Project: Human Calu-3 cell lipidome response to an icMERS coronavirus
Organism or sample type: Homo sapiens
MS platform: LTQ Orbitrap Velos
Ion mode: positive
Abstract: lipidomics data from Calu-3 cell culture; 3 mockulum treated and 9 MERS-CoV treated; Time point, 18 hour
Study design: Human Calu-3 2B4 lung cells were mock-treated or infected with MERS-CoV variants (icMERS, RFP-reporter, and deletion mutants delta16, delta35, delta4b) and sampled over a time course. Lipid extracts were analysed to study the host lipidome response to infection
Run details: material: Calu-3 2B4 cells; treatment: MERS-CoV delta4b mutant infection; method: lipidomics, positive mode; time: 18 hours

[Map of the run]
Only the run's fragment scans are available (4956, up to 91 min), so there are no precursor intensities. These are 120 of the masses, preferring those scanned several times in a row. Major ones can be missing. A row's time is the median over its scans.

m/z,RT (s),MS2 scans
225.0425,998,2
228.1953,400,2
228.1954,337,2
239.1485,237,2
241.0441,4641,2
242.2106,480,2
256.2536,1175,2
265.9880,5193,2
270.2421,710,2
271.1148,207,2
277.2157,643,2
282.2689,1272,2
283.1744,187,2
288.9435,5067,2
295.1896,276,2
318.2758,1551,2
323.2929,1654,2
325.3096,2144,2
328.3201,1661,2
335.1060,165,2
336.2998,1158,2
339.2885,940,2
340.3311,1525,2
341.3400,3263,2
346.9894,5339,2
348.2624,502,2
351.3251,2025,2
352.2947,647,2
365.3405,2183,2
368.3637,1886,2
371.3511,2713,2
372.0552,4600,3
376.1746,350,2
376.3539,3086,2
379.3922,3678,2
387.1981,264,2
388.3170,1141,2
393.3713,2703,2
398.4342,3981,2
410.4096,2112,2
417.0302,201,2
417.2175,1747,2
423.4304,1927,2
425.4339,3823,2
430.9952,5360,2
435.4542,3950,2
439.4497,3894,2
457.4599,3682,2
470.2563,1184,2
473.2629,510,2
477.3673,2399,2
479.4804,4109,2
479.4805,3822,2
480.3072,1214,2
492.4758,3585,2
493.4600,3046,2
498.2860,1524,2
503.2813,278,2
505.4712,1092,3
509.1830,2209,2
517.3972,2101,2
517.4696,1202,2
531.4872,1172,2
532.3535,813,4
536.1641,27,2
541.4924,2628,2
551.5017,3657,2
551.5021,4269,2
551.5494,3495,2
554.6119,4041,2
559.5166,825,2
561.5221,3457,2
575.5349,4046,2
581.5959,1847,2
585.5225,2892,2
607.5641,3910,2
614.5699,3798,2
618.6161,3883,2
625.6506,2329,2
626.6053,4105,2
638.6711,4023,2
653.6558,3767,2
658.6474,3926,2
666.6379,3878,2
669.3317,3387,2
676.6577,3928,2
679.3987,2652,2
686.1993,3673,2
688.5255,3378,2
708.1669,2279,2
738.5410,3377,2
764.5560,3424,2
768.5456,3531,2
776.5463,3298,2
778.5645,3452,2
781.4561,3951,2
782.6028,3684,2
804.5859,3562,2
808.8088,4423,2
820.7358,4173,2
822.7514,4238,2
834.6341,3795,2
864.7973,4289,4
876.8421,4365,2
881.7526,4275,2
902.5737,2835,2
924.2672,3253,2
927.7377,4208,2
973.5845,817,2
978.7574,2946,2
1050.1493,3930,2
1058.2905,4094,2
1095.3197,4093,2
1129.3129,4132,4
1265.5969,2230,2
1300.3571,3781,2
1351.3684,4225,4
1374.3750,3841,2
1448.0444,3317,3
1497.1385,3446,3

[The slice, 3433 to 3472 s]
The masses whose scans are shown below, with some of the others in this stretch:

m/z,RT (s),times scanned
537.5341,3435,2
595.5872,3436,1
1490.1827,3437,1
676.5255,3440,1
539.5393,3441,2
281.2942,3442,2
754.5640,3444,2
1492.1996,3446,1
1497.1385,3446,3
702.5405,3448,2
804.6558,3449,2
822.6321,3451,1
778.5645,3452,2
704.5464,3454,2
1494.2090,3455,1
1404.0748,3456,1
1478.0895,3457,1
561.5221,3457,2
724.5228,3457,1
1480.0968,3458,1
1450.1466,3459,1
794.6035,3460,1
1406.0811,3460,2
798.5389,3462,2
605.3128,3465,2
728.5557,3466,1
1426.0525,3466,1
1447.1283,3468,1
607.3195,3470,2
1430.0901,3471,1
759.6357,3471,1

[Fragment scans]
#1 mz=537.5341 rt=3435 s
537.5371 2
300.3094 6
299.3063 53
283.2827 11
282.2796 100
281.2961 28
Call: Tentatively N-[2-(hexadecanoylamino)ethyl]hexadecanamide, CCCCCCCCCCCCCCCC(=O)NCCNC(=O)CCCCCCCCCCCCCCC or a related isomer (C34H68N2O2, [M+H]+). Confidence 0.68. Likely class: Fatty Acyls.
Annotated peaks:
537.5371 C34H69N2O2+ (precursor)
299.3063 C18H39N2O+
282.2796 C18H36NO+
281.2961 C18H37N2+

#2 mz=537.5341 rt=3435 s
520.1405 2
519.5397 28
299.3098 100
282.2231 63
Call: Ion formula probably C34H69N2O2+. A better scan would help confirm this. Some main peaks are unassigned, so the spectrum may be mixed.

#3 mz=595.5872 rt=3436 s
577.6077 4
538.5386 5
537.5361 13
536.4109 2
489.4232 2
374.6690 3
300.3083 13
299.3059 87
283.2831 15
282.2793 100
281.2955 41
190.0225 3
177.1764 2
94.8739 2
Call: Tentative formulas, best first: C36H75N4O2+, score 0.18. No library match.

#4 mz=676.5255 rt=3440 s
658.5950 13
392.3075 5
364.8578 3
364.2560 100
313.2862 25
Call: Ion formula C37H75NO7P+; adduct and structure open. A better scan would help confirm this.

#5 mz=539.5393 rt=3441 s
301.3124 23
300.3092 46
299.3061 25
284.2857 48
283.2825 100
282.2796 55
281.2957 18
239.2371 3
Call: Ion formula probably C34H69N2O2+. The selected precursor is its M+2 isotope peak.

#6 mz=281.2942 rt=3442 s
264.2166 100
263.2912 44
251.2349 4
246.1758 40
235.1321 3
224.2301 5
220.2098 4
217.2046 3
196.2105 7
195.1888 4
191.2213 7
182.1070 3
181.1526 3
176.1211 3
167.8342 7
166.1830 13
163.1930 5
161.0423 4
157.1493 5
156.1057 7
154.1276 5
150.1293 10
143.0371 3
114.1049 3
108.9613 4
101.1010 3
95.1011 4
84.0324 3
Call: Ion formula probably C18H37N2+. May be an in-source fragment. Some main peaks are unassigned, so the spectrum may be mixed.

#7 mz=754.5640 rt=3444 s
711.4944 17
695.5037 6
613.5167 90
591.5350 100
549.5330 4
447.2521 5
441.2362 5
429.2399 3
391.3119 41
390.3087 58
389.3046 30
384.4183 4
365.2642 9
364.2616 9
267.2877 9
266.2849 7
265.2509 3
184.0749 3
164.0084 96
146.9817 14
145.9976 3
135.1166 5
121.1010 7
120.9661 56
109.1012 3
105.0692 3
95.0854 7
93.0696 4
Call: By mass alone: 121.1010 C9H13+, 95.0854 C7H11+. No formula scored well. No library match.

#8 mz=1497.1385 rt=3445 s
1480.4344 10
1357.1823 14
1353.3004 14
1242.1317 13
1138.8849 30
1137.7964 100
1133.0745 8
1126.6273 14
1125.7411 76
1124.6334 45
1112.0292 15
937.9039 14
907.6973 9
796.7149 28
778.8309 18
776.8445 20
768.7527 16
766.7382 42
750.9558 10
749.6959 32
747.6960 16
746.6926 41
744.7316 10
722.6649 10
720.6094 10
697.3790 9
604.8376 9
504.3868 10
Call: Ion formula probably C82H164NO17P2+. A better scan would help confirm this. Some main peaks are unassigned, so the spectrum may be mixed.

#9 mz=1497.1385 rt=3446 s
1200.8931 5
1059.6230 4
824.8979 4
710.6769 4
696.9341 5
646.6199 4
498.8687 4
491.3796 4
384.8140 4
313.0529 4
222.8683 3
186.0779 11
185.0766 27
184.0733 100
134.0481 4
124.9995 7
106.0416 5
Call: Ion formula probably C82H164NO17P2+. A better scan would help confirm this. Confidence 0.78.
Annotated peaks:
184.0733 C5H15NO4P+
124.9995 C2H6O4P+

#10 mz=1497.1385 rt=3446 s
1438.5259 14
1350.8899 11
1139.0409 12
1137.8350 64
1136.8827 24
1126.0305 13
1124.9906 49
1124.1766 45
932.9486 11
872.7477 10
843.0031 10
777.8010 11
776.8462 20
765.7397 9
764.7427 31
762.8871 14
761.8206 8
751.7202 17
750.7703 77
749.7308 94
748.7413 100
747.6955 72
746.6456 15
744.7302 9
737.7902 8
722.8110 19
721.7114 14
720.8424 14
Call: Ion formula probably C82H164NO17P2+. A better scan would help confirm this.

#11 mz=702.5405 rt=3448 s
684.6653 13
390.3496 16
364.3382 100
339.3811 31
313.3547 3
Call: Ion formula C39H77NO7P+; adduct and structure open. A better scan would help confirm this. Some main peaks are unassigned, so the spectrum may be mixed.

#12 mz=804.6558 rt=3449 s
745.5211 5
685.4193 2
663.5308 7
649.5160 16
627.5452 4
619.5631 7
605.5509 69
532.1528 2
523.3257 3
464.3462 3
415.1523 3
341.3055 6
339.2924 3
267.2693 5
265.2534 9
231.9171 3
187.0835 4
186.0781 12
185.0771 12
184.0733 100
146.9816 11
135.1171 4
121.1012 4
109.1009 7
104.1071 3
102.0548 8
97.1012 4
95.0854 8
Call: By mass alone: 109.1009 C8H13+, 102.0548 C4H8NO2+, 95.0854 C7H11+. No formula scored well. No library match.

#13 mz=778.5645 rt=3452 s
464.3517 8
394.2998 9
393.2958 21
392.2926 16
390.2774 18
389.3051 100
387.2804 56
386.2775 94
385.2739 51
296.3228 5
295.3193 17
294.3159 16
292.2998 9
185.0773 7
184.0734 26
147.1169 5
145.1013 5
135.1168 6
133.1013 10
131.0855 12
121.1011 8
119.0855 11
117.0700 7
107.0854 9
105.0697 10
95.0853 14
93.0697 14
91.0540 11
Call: By mass alone: 145.1013 C11H13+, 135.1168 C10H15+, 133.1013 C10H13+, 131.0855 C10H11+, 121.1011 C9H13+, 119.0855 C9H11+, 117.0700 C9H9+, 107.0854 C8H11+, 105.0697 C8H9+, 95.0853 C7H11+, 93.0697 C7H9+, 91.0540 C7H7+. No formula scored well. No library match.

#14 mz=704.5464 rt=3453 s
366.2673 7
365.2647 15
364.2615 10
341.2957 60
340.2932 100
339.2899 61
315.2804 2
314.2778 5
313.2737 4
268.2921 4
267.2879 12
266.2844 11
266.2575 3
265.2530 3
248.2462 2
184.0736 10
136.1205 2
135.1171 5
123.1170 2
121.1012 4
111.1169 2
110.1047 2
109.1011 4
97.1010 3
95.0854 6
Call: Ion formula probably C39H77NO7P+. The selected precursor is its M+2 isotope peak. Confidence 0.60.

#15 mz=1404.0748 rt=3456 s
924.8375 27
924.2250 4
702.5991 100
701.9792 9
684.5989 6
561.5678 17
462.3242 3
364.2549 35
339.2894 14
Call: Ion formula C78H153N2O14P2+; adduct and structure open. This ion alone may not settle the call. Some main peaks are unassigned, so the spectrum may be mixed.

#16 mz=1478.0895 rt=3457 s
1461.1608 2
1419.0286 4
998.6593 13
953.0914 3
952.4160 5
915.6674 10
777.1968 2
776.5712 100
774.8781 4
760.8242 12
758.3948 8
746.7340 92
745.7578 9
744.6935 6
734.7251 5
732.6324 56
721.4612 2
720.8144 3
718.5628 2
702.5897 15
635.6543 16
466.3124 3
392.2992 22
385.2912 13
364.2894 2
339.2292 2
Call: Ion formula probably C82H156N2NaO14P2+. This ion alone may not settle the call. Some main peaks are unassigned, so the spectrum may be mixed.

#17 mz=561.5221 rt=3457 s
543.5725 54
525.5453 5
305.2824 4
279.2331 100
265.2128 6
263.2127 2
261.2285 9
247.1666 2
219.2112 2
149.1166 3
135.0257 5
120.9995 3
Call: C37H69O3+; most likely C37H68O3 as [M+H]+. No structure assigned. A better scan would help confirm this. Confidence 0.76.
Annotated peaks:
279.2331 C18H31O2+

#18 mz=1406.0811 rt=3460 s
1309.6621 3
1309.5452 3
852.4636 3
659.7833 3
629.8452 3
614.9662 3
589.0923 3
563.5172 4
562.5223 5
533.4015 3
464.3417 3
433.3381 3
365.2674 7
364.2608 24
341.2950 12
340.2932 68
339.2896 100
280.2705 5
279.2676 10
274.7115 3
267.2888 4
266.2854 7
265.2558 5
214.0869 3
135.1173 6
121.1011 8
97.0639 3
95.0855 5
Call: By mass alone: 135.1173 C10H15+, 121.1011 C9H13+, 95.0855 C7H11+. No formula scored well. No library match.

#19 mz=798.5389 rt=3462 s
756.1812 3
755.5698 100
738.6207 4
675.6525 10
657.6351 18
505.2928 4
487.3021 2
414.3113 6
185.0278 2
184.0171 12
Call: Ion formula C45H78NNaO7P+; adduct and structure open. A better scan would help confirm this.

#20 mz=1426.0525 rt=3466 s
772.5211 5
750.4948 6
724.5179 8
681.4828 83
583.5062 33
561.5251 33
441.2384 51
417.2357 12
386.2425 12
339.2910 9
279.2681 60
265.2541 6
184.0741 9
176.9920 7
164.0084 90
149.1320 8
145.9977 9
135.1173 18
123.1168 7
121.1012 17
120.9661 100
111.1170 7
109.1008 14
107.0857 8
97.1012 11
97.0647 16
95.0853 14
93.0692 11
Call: Ion formula C78H152N2NaO14P2+; adduct and structure open. Confidence 0.95. Likely class: Glycerophospholipids. This ion alone may not settle the call.
Annotated peaks:
386.2425 C18H38NNaO4P+
279.2681 C19H35O+
176.9920 C3H7NaO5P+
164.0084 C2H8NNaO4P+
149.1320 C11H17+
145.9977 C2H6NNaO3P+
135.1173 C10H15+
123.1168 C9H15+
121.1012 C9H13+
111.1170 C8H15+
109.1008 C8H13+
107.0857 C8H11+
97.1012 C7H13+
97.0647 C6H9O+
95.0853 C7H11+
93.0692 C7H9+

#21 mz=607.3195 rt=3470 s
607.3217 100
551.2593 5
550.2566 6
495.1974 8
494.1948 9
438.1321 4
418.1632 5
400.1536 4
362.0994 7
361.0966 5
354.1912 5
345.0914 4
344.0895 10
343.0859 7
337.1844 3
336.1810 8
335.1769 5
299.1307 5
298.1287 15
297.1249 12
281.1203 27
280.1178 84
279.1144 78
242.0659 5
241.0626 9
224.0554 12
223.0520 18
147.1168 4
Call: Ion formula probably C33H51O6P2+. The selected precursor is its M+2 isotope peak.

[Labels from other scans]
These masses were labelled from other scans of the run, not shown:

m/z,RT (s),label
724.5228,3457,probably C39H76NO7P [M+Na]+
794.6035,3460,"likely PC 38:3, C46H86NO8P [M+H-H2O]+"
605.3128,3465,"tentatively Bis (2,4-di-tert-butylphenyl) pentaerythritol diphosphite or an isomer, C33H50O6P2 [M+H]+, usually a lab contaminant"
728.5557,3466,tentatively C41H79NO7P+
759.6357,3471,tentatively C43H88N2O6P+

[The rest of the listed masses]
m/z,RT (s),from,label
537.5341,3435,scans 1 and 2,"tentatively N-[2-(hexadecanoylamino)ethyl]hexadecanamide or an isomer, C34H68N2O2 [M+H]+, usually a lab contaminant"
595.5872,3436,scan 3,not assigned
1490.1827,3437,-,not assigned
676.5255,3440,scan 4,probably C37H75NO7P+
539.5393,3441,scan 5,perhaps an isotope peak of C34H69N2O2+
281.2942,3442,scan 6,tentatively C18H37N2+ (the spectrum may be mixed)
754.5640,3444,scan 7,not assigned
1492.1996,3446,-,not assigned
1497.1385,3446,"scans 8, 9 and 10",tentatively C82H164NO17P2+ (the spectrum may be mixed)
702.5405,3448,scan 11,probably C39H77NO7P+ (the spectrum may be mixed)
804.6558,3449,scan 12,not assigned
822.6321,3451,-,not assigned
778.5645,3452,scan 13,not assigned
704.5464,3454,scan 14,perhaps an isotope peak of C39H77NO7P+
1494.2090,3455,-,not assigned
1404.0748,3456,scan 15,probably C78H153N2O14P2+ (the spectrum may be mixed)
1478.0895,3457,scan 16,tentatively C82H156N2NaO14P2+ (the spectrum may be mixed)
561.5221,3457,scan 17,probably C37H68O3 [M+H]+
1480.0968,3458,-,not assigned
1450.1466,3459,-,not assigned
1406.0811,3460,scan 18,not assigned
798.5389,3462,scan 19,probably C45H78NNaO7P+
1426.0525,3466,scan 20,probably C78H152N2NaO14P2+
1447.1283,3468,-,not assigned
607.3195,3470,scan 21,perhaps an isotope peak of C33H51O6P2+
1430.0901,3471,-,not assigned